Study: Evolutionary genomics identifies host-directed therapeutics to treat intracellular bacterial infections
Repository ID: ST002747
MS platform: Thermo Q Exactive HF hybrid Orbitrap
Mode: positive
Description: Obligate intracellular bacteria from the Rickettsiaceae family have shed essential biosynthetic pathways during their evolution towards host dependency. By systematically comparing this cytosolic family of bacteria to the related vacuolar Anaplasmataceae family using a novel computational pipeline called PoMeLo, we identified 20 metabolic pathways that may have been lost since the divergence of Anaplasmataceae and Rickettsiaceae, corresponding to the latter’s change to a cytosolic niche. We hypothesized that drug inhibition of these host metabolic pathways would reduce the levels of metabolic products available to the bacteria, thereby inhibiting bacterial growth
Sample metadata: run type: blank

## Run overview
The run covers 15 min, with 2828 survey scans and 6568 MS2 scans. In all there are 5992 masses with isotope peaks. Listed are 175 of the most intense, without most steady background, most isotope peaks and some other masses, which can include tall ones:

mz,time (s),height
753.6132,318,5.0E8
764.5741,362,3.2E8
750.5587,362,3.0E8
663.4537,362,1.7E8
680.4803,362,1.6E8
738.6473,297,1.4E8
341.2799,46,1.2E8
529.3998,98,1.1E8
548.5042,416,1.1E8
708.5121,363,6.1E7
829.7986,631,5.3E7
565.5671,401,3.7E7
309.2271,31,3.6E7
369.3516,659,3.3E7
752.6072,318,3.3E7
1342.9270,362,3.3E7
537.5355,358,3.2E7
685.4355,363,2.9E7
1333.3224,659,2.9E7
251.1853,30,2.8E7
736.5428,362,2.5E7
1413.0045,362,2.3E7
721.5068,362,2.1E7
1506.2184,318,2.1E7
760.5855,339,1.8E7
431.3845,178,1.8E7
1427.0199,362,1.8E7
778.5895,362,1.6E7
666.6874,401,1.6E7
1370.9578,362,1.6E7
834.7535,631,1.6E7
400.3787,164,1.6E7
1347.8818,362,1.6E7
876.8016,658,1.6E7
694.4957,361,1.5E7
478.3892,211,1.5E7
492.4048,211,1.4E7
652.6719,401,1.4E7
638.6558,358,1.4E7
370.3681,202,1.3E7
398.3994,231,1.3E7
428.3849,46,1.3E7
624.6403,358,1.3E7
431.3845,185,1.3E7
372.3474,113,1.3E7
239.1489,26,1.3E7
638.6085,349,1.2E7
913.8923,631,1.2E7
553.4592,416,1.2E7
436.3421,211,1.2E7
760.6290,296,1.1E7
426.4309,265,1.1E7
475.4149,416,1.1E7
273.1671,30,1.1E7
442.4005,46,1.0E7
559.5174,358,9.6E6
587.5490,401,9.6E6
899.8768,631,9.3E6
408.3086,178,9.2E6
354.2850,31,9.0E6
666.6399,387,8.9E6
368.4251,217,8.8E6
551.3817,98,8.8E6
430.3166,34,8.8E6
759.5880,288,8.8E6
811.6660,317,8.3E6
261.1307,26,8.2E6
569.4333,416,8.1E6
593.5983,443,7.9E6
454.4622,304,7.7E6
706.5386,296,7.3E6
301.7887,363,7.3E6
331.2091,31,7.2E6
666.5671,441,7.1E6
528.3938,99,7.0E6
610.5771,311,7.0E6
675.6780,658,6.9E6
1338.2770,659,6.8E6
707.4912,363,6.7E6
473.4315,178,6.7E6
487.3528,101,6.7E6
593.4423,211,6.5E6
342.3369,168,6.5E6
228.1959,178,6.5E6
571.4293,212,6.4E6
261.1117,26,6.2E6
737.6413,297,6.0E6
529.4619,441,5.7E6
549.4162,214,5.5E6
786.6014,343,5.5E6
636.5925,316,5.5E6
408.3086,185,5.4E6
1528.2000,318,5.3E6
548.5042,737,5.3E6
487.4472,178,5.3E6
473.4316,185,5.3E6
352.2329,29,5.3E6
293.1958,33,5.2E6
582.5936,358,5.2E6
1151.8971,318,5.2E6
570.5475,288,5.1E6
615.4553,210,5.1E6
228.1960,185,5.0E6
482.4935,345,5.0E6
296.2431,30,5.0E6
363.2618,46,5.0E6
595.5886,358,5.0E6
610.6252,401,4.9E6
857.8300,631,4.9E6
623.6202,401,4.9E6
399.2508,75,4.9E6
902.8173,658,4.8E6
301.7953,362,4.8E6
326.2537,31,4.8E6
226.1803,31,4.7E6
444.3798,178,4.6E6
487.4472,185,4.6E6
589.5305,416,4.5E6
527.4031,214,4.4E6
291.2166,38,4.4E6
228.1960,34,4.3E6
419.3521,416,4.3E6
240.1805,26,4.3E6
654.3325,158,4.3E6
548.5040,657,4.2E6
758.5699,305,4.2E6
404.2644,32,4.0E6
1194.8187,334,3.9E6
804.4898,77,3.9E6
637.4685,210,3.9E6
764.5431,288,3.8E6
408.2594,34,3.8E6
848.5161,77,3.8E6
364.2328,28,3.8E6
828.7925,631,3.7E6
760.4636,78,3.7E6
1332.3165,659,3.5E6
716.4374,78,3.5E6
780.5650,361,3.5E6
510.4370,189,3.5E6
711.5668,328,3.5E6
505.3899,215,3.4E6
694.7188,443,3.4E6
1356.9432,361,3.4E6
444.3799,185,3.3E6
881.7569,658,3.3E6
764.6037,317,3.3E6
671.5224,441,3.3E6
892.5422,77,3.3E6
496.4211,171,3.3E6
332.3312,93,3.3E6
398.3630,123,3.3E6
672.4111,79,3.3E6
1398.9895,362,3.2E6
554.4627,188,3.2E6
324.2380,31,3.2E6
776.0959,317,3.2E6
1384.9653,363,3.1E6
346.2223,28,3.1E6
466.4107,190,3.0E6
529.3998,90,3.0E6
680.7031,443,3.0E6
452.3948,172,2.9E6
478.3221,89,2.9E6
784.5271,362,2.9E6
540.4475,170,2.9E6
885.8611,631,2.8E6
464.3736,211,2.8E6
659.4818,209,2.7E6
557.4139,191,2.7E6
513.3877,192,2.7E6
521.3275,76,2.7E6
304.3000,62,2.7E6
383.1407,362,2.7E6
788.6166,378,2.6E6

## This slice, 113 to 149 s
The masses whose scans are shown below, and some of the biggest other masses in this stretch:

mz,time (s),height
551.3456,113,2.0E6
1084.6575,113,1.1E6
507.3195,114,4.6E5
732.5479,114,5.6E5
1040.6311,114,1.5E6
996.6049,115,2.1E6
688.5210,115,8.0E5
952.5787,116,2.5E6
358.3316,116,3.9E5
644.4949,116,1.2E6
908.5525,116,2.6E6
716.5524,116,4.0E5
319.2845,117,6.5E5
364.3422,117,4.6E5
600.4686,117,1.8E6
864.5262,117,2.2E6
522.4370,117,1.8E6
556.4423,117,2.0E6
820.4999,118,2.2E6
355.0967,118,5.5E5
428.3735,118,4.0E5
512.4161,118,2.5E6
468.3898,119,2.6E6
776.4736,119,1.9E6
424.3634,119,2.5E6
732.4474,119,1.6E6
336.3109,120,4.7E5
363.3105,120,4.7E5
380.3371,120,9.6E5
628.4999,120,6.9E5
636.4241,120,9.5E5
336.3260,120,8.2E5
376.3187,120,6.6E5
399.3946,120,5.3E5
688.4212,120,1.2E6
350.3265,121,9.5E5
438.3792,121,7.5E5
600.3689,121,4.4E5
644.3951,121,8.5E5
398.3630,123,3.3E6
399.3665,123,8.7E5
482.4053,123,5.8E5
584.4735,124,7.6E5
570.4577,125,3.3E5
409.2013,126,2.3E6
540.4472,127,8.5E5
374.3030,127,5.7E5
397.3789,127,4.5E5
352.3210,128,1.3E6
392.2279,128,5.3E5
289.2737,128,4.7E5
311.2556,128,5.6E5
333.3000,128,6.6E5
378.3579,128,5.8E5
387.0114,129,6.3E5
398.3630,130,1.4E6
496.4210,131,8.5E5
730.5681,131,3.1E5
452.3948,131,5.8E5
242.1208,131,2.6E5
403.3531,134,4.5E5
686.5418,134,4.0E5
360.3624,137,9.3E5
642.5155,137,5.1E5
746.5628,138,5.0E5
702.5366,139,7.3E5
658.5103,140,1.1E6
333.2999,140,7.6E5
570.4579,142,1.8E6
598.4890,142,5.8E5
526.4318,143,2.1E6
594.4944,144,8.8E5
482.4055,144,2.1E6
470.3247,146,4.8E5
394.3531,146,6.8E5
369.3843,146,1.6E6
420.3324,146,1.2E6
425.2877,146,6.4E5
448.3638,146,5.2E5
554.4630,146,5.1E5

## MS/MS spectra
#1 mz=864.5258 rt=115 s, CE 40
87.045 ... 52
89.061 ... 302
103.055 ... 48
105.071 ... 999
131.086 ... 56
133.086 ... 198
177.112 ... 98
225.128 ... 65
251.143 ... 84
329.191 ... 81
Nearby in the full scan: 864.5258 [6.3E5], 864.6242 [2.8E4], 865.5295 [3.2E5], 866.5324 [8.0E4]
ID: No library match. No formula scored well. By mass alone: 133.086 C6H13O3+, 131.086 C10H11+, 105.071 C8H9+, 89.061 C4H9O2+, 87.045 C4H7O2+. Commonly read as 133.086 (polyethylene glycol unit), 89.061 (polyethylene glycol unit), though other structures fit.

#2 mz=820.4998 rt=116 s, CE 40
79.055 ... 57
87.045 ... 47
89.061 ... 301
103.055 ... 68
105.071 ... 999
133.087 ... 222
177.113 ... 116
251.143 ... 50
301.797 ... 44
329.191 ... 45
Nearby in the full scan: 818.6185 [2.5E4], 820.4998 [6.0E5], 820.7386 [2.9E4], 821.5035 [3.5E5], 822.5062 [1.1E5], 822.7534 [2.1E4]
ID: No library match. No formula scored well. By mass alone: 133.087 C6H13O3+, 105.071 C8H9+, 103.055 C8H7+, 89.061 C4H9O2+. Commonly read as 133.087 (polyethylene glycol unit), 89.061 (polyethylene glycol unit), though other structures fit.

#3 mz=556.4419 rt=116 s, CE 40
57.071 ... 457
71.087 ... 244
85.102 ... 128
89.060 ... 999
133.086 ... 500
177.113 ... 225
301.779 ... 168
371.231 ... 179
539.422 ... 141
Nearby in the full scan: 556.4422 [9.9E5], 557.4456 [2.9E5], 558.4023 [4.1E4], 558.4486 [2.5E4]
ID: [M+NH4]+ of C28H58O9; a weak lead is Octaethylene glycol monododecyl ether, CCCCCCCCCCCCOCCOCCOCCOCCOCCOCCOCCOCCO or something close to it. Likely class: Organooxygen compounds.
Ranked candidates for C28H58O9 [M+NH4]+: Octaethylene glycol monododecyl ether, CCCCCCCCCCCCOCCOCCOCCOCCOCCOCCOCCOCCO, p=0.42 | other, p=0.58
Assigned peaks: 57.071 C4H9+ | 71.087 C5H11+ | 85.102 C6H13+ | 89.060 C4H9O2+ | 133.086 C6H13O3+ | 177.113 C8H17O4+ | 371.231 C16H35O9+

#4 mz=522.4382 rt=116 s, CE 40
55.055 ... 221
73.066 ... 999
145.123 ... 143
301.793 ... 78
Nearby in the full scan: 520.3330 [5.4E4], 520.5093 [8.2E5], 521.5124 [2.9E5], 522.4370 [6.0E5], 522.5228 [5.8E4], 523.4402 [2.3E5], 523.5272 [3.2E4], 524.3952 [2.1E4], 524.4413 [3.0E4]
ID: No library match. Tentative formulas, best first: C28H60NO7+, score 0.15. By mass alone: 73.066 C4H9O+.

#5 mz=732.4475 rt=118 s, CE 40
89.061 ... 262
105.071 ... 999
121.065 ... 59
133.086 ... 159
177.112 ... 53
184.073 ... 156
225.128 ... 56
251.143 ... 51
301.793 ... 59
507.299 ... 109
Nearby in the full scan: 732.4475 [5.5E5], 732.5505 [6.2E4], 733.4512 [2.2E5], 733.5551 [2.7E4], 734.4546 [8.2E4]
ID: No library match. No formula scored well. By mass alone: 121.065 C8H9O+, 105.071 C8H9+, 89.061 C4H9O2+. Commonly read as 89.061 (polyethylene glycol unit), though other structures fit.

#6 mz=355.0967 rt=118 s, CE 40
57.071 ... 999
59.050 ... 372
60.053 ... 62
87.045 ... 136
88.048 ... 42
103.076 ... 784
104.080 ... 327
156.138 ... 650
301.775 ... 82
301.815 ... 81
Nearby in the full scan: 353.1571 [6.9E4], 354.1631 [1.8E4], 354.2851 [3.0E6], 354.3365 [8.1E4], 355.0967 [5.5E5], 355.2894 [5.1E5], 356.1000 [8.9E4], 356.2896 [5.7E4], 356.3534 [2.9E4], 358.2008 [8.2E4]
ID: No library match. No formula scored well. By mass alone: 103.076 C5H11O2+, 87.045 C4H7O2+.

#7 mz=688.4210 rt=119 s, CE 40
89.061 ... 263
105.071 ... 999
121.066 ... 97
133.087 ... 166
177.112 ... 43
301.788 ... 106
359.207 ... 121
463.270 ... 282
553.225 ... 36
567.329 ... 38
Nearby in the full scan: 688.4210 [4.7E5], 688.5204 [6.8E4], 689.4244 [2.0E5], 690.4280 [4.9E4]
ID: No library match. No formula scored well. By mass alone: 133.087 C6H13O3+, 121.066 C8H9O+, 105.071 C8H9+, 89.061 C4H9O2+. Commonly read as 133.087 (polyethylene glycol unit), 89.061 (polyethylene glycol unit), though other structures fit.

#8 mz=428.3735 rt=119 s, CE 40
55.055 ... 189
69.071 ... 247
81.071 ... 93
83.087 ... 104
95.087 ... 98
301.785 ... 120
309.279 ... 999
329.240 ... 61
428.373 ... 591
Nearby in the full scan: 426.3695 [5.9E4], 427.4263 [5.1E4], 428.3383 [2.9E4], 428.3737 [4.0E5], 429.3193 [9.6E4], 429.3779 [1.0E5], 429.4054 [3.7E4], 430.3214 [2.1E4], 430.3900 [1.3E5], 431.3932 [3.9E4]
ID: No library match. No formula scored well. By mass alone: 95.087 C7H11+, 83.087 C6H11+.

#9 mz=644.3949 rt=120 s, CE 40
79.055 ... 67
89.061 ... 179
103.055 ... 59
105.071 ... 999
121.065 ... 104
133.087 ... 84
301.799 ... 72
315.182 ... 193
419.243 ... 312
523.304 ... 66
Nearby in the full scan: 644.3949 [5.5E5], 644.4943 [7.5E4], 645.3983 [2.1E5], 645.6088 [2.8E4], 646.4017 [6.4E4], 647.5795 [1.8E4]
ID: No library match. No formula scored well. By mass alone: 133.087 C6H13O3+, 121.065 C8H9O+, 105.071 C8H9+, 103.055 C8H7+, 89.061 C4H9O2+. Commonly read as 89.061 (polyethylene glycol unit), though other structures fit.

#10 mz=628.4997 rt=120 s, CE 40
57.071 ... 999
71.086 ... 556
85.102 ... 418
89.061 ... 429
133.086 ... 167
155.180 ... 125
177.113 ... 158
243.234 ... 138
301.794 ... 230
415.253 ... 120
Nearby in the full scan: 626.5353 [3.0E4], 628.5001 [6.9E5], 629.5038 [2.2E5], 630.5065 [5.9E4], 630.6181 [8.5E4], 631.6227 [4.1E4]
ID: [M+NH4]+ of C32H66O10; a weak lead is CCCCCCCCCCCCOCCCCOCCOCCOCCOCCOCCOCCOCCOCCO or something close to it. Likely class: Organooxygen compounds.
Assigned peaks: 57.071 C4H9+ | 71.086 C5H11+ | 85.102 C6H13+ | 89.061 C4H9O2+ | 133.086 C6H13O3+ | 155.180 C11H23+ | 177.113 C8H17O4+ | 243.234 C15H31O2+

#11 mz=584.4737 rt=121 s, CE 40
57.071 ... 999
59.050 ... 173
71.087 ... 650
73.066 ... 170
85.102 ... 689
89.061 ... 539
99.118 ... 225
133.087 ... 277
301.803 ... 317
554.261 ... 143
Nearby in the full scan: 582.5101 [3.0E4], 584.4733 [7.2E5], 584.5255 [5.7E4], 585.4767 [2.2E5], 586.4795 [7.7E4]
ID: C30H66NO9+; most likely C30H62O9 as [M+NH4]+. No structure assigned. Likely class: Organooxygen compounds.
Ranked candidates for C30H62O9 [M+NH4]+: CCCCCCCCCCCCCCOCCOCCOCCOCCOCCOCCOCCOCCO, p=0.21 | CCCCCCCCCCCCOCCOCCOCCOCCOCCOCCOCCOCCOCC, p=0.06 | other, p=0.73
Assigned peaks: 57.071 C4H9+ | 59.050 C3H7O+ | 71.087 C5H11+ | 73.066 C4H9O+ | 85.102 C6H13+ | 89.061 C4H9O2+ | 99.118 C7H15+ | 133.087 C6H13O3+

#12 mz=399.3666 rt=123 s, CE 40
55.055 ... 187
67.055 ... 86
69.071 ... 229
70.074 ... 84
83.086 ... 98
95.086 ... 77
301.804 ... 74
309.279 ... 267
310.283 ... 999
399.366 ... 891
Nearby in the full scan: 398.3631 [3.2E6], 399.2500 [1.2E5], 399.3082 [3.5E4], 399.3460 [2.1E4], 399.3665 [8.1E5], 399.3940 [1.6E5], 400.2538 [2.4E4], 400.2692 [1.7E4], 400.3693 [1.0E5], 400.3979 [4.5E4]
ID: Ion formula C24H48NO3+; adduct and structure open. What was isolated is the M+1 isotope of that ion.

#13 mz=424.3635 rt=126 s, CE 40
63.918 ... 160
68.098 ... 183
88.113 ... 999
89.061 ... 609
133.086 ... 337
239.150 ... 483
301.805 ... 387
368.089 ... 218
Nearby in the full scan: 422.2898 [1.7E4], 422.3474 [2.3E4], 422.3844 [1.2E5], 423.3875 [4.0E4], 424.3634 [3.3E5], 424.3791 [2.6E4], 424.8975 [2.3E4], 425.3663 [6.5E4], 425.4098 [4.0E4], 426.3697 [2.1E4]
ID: Best ion formula, uncertain: C22H50NO6+. Likely class: Organooxygen compounds.
Assigned peaks: 239.150 C10H23O6+

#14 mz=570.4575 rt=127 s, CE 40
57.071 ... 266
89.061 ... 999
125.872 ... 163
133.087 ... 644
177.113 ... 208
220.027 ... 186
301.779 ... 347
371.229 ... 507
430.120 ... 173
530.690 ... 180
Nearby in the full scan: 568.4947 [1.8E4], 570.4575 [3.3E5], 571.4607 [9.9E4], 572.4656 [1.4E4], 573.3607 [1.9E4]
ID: C29H64NO9+; most likely C29H60O9 as [M+NH4]+. No structure assigned. Likely class: Organooxygen compounds.
Ranked candidates for C29H60O9 [M+NH4]+: CCCCCCCCCCCC(C)OCCOCCOCCOCCOCCOCCOCCOCCO, p=0.26 | CCCCCCCCCCCCCOCCOCCOCCOCCOCCOCCOCCOCCO, p=0.14 | CCCCCCCCCCC(CC)OCCOCCOCCOCCOCCOCCOCCOCCO (in silico), p=0.04 | CCCCCCC(CCCCCC)OCCOCCOCCOCCOCCOCCOCCOCCO (in silico), p=0.03 | other, p=0.53
Assigned peaks: 57.071 C4H9+ | 89.061 C4H9O2+ | 133.087 C6H13O3+ | 177.113 C8H17O4+ | 371.229 C16H35O9+

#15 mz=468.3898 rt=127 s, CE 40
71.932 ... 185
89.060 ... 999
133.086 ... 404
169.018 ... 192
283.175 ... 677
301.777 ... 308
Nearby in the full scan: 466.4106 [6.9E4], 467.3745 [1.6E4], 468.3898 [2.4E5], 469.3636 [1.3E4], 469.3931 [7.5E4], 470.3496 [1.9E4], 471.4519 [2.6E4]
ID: Best ion formula, uncertain: C24H54NO7+. A better scan would help confirm this.
Ranked candidates for C24H50O7 [M+NH4]+: Hexaethylene glycol monododecyl ether, CCCCCCCCCCCCOCCOCCOCCOCCOCCOCCO, p=0.27 | other, p=0.73

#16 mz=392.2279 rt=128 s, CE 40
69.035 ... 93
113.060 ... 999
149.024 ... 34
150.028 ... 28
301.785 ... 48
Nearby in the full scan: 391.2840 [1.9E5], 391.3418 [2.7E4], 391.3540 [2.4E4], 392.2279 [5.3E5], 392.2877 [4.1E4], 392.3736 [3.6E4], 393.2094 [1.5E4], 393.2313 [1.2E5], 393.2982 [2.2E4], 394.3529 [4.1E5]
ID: [M+NH4]+ of C18H30O8; a weak lead is C=C(C)C(=O)OCCOCCOCCOCCOCCOC(=O)C(=C)C or something close to it.
Ranked candidates for C18H30O8 [M+NH4]+: C=C(C)C(=O)OCCOCCOCCOCCOCCOC(=O)C(=C)C, p=0.37 | other, p=0.63
Assigned peaks: 69.035 C4H5O+ | 113.060 C6H9O2+

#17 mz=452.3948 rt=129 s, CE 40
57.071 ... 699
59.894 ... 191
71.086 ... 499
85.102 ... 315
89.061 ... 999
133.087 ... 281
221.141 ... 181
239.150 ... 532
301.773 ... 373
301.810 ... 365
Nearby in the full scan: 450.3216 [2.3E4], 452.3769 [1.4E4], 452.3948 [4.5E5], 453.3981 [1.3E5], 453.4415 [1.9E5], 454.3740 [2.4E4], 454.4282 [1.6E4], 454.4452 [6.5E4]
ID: [M+NH4]+ of C24H50O6; a weak lead is CCCCCCCCCCCCCCOCCOCCOCCOCCOCCO or something close to it.
Ranked candidates for C24H50O6 [M+NH4]+: CCCCCCCCCCCCCCOCCOCCOCCOCCOCCO, p=0.38 | other, p=0.62
Assigned peaks: 57.071 C4H9+ | 71.086 C5H11+ | 85.102 C6H13+ | 239.150 C10H23O6+

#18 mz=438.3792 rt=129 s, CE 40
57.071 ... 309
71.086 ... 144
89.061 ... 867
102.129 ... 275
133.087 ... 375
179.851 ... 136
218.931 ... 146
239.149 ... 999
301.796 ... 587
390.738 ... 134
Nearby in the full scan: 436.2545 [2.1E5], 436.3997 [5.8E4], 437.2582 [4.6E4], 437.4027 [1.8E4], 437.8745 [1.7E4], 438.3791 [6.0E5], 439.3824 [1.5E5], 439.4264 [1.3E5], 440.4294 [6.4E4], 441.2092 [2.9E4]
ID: Ion formula C23H52NO6+; adduct and structure open. A better scan would help confirm this.

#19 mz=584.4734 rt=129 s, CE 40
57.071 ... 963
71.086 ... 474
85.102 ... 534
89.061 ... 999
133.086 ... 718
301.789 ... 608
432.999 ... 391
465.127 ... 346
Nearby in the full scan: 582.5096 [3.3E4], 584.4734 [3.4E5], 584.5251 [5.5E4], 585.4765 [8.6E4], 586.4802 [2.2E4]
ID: [M+NH4]+ of C30H62O9; a weak lead is CCCCCCCCCCCCCCOCCOCCOCCOCCOCCOCCOCCOCCO or something close to it. Likely class: Organooxygen compounds.
Ranked candidates for C30H62O9 [M+NH4]+: CCCCCCCCCCCCCCOCCOCCOCCOCCOCCOCCOCCOCCO, p=0.34 | other, p=0.66
Assigned peaks: 57.071 C4H9+ | 71.086 C5H11+ | 85.102 C6H13+ | 89.061 C4H9O2+ | 133.086 C6H13O3+

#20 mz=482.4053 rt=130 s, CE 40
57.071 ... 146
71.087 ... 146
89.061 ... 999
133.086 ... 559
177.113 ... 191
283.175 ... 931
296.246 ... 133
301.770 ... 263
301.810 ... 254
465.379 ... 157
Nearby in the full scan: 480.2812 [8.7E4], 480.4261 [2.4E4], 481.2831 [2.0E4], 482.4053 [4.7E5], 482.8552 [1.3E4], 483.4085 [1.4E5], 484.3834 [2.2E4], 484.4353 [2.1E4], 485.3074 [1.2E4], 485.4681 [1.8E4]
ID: C25H56NO7+; most likely C25H52O7 as [M+NH4]+. No structure assigned. Likely class: Organooxygen compounds.
Ranked candidates for C25H52O7 [M+NH4]+: CCCCCCCCCCCCCOCCOCCOCCOCCOCCOCCO, p=0.28 | CCCCCCCCCCCC(C)OCCOCCOCCOCCOCCOCCO (in silico), p=0.06 | other, p=0.66
Assigned peaks: 57.071 C4H9+ | 71.087 C5H11+

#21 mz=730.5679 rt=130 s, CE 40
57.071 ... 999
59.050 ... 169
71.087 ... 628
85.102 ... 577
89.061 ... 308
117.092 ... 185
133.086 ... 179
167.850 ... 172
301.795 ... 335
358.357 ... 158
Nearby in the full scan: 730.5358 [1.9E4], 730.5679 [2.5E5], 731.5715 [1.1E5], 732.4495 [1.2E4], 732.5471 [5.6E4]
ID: [M+NH4]+ of C37H76O12; a weak lead is CCCCCCCCCCCCCCCOCCOCCOCCOCCOCCOCCOCCOCCOCCOCCOCCO or something close to it.
Ranked candidates for C37H76O12 [M+NH4]+: CCCCCCCCCCCCCCCOCCOCCOCCOCCOCCOCCOCCOCCOCCOCCOCCO, p=0.37 | CCCCCCCCOCCOCCOCCOCCOCCOCCOCCOCCOCCOCCOCCOCCCCCCC, p=0.04 | CCCCCCCCCCOCCOCCOCCOCCOCCOCCOCCOCCOCCOCCOCCOCC(C)CC, p=0.04 | other, p=0.55
Assigned peaks: 57.071 C4H9+ | 59.050 C3H7O+ | 71.087 C5H11+ | 85.102 C6H13+ | 89.061 C4H9O2+ | 117.092 C6H13O2+ | 133.086 C6H13O3+

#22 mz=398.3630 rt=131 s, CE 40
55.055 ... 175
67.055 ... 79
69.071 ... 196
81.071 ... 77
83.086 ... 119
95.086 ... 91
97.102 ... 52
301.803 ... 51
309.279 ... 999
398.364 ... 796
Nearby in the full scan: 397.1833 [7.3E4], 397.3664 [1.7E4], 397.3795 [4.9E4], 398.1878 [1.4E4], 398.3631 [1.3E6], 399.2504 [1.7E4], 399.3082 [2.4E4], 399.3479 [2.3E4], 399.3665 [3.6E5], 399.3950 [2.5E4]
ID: Ion formula C24H48NO3+; adduct and structure open.

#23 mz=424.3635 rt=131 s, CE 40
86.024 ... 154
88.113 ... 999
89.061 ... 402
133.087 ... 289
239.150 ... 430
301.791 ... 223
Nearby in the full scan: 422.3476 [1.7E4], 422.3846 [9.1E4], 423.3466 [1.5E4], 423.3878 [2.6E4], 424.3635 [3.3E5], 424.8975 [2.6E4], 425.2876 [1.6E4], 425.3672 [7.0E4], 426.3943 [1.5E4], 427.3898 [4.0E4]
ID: Best ion formula, uncertain: C22H50NO6+. Likely class: Organooxygen compounds. A better scan would help confirm this.
Assigned peaks: 239.150 C10H23O6+

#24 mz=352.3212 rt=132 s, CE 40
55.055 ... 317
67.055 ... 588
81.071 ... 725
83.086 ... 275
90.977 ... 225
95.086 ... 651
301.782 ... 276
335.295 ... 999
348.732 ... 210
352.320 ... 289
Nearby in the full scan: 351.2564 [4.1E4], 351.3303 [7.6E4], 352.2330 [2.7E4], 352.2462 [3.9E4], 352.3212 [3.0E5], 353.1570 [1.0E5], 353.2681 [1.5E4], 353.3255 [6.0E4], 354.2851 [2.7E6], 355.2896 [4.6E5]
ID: Ion formula C22H42NO2+; adduct and structure open.
Assigned peaks: 55.055 C4H7+ | 67.055 C5H7+ | 81.071 C6H9+ | 83.086 C6H11+ | 95.086 C7H11+ | 352.320 precursor

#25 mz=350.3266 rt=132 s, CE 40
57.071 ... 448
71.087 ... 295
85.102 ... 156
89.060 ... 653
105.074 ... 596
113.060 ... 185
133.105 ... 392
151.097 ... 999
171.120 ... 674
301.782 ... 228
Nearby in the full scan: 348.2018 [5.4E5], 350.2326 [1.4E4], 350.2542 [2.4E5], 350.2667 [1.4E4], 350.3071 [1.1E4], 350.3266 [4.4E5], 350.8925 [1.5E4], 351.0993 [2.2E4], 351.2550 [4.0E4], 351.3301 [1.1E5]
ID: [M+NH4]+ of C19H40O4; a weak lead is 2-[2-(2-tridecoxyethoxy)ethoxy]ethanol, CCCCCCCCCCCCCOCCOCCOCCO or something close to it. Likely class: Organooxygen compounds.
Assigned peaks: 57.071 C4H9+ | 71.087 C5H11+ | 85.102 C6H13+ | 113.060 C6H9O2+ | 151.097 C6H15O4+

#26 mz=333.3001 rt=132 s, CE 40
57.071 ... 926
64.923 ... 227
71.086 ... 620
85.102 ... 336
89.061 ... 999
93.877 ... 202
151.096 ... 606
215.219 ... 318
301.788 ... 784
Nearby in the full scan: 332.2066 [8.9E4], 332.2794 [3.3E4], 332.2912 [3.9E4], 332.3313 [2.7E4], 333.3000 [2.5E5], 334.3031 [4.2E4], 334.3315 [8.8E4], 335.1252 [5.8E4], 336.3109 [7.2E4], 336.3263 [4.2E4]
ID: [M+H]+ of C19H40O4; a weak lead is 2-[2-(2-tridecoxyethoxy)ethoxy]ethanol, CCCCCCCCCCCCCOCCOCCOCCO or something close to it. Likely class: Organooxygen compounds.
Assigned peaks: 57.071 C4H9+ | 71.086 C5H11+ | 85.102 C6H13+

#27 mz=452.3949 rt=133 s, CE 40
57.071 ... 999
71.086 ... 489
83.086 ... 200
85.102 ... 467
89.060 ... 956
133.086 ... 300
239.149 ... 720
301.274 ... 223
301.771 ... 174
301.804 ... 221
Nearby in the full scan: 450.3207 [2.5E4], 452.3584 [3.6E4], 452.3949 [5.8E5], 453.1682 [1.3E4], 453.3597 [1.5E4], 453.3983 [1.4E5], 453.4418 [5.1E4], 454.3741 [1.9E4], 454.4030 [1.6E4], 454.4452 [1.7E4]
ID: [M+NH4]+ of C24H50O6; a weak lead is CCCCCCCCCCCCCCOCCOCCOCCOCCOCCO or something close to it. Likely class: Organooxygen compounds.
Ranked candidates for C24H50O6 [M+NH4]+: CCCCCCCCCCCCCCOCCOCCOCCOCCOCCO, p=0.38 | other, p=0.62
Assigned peaks: 57.071 C4H9+ | 71.086 C5H11+ | 83.086 C6H11+ | 85.102 C6H13+

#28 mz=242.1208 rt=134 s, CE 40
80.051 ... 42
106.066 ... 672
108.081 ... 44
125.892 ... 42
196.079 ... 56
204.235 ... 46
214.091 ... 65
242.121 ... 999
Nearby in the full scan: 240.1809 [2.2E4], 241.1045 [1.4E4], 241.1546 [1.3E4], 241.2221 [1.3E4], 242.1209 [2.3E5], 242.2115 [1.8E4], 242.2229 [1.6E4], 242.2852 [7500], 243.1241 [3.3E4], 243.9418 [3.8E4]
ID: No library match. Tentative formulas, best first: C12H20NO2S+, score 0.69. If right, neutral C12H19NO2S, [M+H]+. Assuming C12H20NO2S+: fragments: 214.091 C10H16NO2S+, 196.079 C10H14NOS+, 108.081 C7H10N+, 106.066 C7H8N+, 80.051 C5H6N+.

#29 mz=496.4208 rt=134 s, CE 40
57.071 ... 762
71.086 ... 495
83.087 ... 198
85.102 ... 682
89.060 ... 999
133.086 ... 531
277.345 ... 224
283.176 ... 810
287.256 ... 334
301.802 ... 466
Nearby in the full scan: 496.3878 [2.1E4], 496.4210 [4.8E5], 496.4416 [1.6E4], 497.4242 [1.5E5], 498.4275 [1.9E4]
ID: [M+NH4]+ of C26H54O7; a weak lead is 3,6,9,12,15,18-Hexaoxadotriacontan-1-ol, CCCCCCCCCCCCCCOCCOCCOCCOCCOCCOCCO or something close to it. Likely class: Organooxygen compounds.
Ranked candidates for C26H54O7 [M+NH4]+: 3,6,9,12,15,18-Hexaoxadotriacontan-1-ol, CCCCCCCCCCCCCCOCCOCCOCCOCCOCCOCCO, p=0.34 | other, p=0.66
Assigned peaks: 57.071 C4H9+ | 71.086 C5H11+ | 83.087 C6H11+ | 85.102 C6H13+ | 283.176 C12H27O7+

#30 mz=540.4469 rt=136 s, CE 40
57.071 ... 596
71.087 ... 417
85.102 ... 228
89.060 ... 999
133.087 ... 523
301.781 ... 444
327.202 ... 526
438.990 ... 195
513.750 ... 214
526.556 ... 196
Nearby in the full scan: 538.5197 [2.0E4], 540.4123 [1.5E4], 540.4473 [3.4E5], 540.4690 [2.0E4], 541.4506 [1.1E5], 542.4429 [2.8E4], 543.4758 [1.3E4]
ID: [M+NH4]+ of C28H58O8; a weak lead is CCCCCCCCCCCCCCOCCOCCOCCOCCOCCOCCOCCO or something close to it. Likely class: Organooxygen compounds.
Assigned peaks: 57.071 C4H9+ | 71.087 C5H11+ | 85.102 C6H13+

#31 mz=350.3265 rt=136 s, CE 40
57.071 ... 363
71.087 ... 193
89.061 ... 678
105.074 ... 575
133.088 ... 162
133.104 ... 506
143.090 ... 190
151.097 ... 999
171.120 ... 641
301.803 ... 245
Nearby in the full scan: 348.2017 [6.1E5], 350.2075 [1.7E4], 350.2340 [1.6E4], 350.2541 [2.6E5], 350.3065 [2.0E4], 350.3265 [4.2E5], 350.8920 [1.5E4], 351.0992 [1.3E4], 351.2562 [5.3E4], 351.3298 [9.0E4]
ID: [M+NH4]+ of C19H40O4; a weak lead is 2-[2-(2-tridecoxyethoxy)ethoxy]ethanol, CCCCCCCCCCCCCOCCOCCOCCO or something close to it.

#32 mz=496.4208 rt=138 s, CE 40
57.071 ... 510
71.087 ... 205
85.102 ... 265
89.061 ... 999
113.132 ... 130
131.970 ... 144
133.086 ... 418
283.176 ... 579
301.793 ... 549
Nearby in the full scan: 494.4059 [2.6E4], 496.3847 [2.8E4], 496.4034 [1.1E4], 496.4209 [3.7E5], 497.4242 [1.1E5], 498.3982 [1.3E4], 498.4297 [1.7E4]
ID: [M+NH4]+ of C26H54O7; a weak lead is 3,6,9,12,15,18-Hexaoxadotriacontan-1-ol, CCCCCCCCCCCCCCOCCOCCOCCOCCOCCOCCO or something close to it. Likely class: Organooxygen compounds.
Ranked candidates for C26H54O7 [M+NH4]+: 3,6,9,12,15,18-Hexaoxadotriacontan-1-ol, CCCCCCCCCCCCCCOCCOCCOCCOCCOCCOCCO, p=0.28 | other, p=0.72
Assigned peaks: 57.071 C4H9+ | 71.087 C5H11+ | 85.102 C6H13+ | 113.132 C8H17+ | 283.176 C12H27O7+

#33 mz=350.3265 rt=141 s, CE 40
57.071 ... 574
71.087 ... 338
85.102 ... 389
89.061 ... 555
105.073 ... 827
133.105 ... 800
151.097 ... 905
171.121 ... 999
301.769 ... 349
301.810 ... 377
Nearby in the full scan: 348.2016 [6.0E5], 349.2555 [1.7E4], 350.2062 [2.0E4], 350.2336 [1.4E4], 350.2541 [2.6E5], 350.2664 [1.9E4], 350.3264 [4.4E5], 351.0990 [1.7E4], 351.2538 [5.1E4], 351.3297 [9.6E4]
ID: Ion formula C19H44NO4+; adduct and structure open. Some main peaks are unassigned, so the spectrum may be mixed.

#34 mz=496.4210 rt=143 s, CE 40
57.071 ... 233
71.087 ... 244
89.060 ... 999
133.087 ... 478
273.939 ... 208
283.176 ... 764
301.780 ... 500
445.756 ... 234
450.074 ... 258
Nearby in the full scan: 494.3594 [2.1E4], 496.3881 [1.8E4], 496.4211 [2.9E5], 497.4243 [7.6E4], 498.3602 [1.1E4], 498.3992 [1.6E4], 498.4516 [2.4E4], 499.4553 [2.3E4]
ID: [M+NH4]+ of C26H54O7; a weak lead is 3,6,9,12,15,18-Hexaoxadotriacontan-1-ol, CCCCCCCCCCCCCCOCCOCCOCCOCCOCCOCCO or something close to it.

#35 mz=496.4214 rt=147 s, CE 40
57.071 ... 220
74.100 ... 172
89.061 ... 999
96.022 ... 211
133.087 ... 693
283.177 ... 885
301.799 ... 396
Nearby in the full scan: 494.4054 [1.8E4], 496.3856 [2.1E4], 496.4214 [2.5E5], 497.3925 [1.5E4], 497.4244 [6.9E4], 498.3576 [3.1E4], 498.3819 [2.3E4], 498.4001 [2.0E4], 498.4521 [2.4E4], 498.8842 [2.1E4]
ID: C26H58NO7+; most likely C26H54O7 as [M+NH4]+. No structure assigned.
Assigned peaks: 57.071 C4H9+ | 96.022 C5H4O2+• | 283.177 C12H27O7+

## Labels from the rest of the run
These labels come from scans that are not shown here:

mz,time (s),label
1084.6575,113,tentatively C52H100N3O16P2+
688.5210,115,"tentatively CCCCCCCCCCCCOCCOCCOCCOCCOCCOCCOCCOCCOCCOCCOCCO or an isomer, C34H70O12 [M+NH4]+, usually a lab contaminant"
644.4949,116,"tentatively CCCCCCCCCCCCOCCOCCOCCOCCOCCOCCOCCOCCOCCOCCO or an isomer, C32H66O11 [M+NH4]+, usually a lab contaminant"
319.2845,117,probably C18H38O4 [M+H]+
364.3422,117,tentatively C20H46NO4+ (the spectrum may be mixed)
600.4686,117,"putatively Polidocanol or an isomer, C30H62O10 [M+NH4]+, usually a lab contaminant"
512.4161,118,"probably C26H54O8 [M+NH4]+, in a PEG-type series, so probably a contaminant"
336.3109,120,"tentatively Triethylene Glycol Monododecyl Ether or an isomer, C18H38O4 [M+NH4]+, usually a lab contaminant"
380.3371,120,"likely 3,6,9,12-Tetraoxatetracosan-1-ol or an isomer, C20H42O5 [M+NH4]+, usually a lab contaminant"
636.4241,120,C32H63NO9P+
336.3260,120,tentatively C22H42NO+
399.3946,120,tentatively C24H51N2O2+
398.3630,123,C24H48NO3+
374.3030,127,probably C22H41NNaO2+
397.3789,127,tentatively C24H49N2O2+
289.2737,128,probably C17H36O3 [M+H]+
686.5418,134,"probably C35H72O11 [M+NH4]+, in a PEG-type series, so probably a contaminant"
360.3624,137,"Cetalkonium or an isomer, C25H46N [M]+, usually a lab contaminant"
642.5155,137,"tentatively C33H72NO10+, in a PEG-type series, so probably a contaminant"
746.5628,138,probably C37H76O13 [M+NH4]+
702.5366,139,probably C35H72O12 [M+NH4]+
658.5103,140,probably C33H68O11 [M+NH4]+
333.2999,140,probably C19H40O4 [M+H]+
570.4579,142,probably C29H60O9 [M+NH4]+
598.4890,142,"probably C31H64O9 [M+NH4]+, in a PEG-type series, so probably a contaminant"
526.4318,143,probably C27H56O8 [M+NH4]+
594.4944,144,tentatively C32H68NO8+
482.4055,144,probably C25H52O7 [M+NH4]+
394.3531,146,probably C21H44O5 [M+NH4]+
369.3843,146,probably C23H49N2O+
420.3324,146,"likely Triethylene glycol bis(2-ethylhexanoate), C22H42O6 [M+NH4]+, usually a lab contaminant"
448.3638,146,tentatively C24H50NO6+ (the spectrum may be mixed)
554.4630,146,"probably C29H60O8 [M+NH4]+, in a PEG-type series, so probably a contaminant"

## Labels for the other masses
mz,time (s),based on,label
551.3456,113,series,"likely a PEG-type polymer or detergent, one of a series 44.026 Da apart in neutral mass"
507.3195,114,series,"likely a PEG-type polymer or detergent, one of a series 44.026 Da apart in neutral mass"
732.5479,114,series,"likely a PEG-type polymer or detergent, one of a series 44.026 Da apart in neutral mass"
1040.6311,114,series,"likely a PEG-type polymer or detergent, one of a series 44.026 Da apart in neutral mass"
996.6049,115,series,"likely a PEG-type polymer or detergent, one of a series 44.026 Da apart in neutral mass"
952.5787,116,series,"likely a PEG-type polymer or detergent, one of a series 44.026 Da apart in neutral mass"
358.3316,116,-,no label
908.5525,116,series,"likely a PEG-type polymer or detergent, one of a series 44.026 Da apart in neutral mass"
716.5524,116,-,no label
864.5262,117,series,"likely a PEG-type polymer or detergent, one of a series 44.026 Da apart in neutral mass"
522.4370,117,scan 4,no label
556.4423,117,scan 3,"tentatively Octaethylene glycol monododecyl ether or an isomer, C28H58O9 [M+NH4]+, usually a lab contaminant"
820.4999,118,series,"likely a PEG-type polymer or detergent, one of a series 44.026 Da apart in neutral mass"
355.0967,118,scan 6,no label
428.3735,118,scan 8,no label
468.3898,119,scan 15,"tentatively C24H54NO7+, in a PEG-type series, so probably a contaminant"
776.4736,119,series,"likely a PEG-type polymer or detergent, one of a series 44.026 Da apart in neutral mass"
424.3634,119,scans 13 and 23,"tentatively C22H50NO6+, in a PEG-type series, so probably a contaminant"
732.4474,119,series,"likely a PEG-type polymer or detergent, one of a series 44.026 Da apart in neutral mass"
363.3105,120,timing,"probably [M+H]+ of the molecule that gives 380.3371 (likely 3,6,9,12-Tetraoxatetracosan-1-ol or an isomer), usually a lab contaminant"
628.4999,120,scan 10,"tentatively CCCCCCCCCCCCOCCCCOCCOCCOCCOCCOCCOCCOCCOCCO or an isomer, C32H66O10 [M+NH4]+, usually a lab contaminant"
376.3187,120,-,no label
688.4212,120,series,"likely a PEG-type polymer or detergent, one of a series 44.026 Da apart in neutral mass"
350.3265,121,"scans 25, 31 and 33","tentatively 2-[2-(2-tridecoxyethoxy)ethoxy]ethanol or an isomer, C19H40O4 [M+NH4]+, usually a lab contaminant"
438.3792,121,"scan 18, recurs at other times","probably C23H52NO6+ (perhaps background, or a peak's tail)"
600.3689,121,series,"likely a PEG-type polymer or detergent, one of a series 44.026 Da apart in neutral mass"
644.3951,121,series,"likely a PEG-type polymer or detergent, one of a series 44.026 Da apart in neutral mass"
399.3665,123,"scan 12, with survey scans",probably an isotope peak of 398.3630
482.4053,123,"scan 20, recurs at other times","probably C25H52O7 [M+NH4]+ (perhaps background, or a peak's tail)"
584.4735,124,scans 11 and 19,"tentatively CCCCCCCCCCCCCCOCCOCCOCCOCCOCCOCCOCCOCCO or an isomer, C30H62O9 [M+NH4]+, usually a lab contaminant"
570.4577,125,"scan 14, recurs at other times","probably C29H60O9 [M+NH4]+ (perhaps background, or a peak's tail)"
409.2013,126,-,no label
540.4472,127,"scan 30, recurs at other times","tentatively CCCCCCCCCCCCCCOCCOCCOCCOCCOCCOCCOCCO or an isomer, C28H58O8 [M+NH4]+, usually a lab contaminant (perhaps background, or a peak's tail)"
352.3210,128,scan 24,C22H42NO2+
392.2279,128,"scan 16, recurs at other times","tentatively C=C(C)C(=O)OCCOCCOCCOCCOCCOC(=O)C(=C)C or an isomer, C18H30O8 [M+NH4]+, usually a lab contaminant (perhaps background, or a peak's tail)"
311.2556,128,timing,probably [M+Na]+ of the molecule that gives 289.2737 (C17H36O3)
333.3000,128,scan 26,"tentatively 2-[2-(2-tridecoxyethoxy)ethoxy]ethanol or an isomer, C19H40O4 [M+H]+, usually a lab contaminant"
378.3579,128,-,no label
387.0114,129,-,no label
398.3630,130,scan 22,probably C24H48NO3+
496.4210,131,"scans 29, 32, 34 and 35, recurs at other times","tentatively 3,6,9,12,15,18-Hexaoxadotriacontan-1-ol or an isomer, C26H54O7 [M+NH4]+, usually a lab contaminant (perhaps background, or a peak's tail)"
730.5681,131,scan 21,"tentatively CCCCCCCCCCCCCCCOCCOCCOCCOCCOCCOCCOCCOCCOCCOCCOCCO or an isomer, C37H76O12 [M+NH4]+, usually a lab contaminant"
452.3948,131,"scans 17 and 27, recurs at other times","tentatively CCCCCCCCCCCCCCOCCOCCOCCOCCOCCO or an isomer, C24H50O6 [M+NH4]+, usually a lab contaminant (perhaps background, or a peak's tail)"
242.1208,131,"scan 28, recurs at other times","no label (perhaps background, or a peak's tail)"
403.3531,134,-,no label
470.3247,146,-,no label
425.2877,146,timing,"probably [M+Na]+ of the molecule that gives 420.3324 (likely Triethylene glycol bis(2-ethylhexanoate)), usually a lab contaminant"

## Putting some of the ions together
- At 120 s, 2 masses probably come from one molecule, likely 3,6,9,12-Tetraoxatetracosan-1-ol or an isomer (C20H42O5), usually a lab contaminant: 380.3371 [M+NH4]+ and 363.3105 [M+H]+.
- At 128 s, 2 masses probably come from one molecule, C17H36O3: 289.2737 [M+H]+ and 311.2556 [M+Na]+.
- At 146 s, 2 masses probably come from one molecule, likely Triethylene glycol bis(2-ethylhexanoate) (C22H42O6), usually a lab contaminant: 420.3324 [M+NH4]+ and 425.2877 [M+Na]+.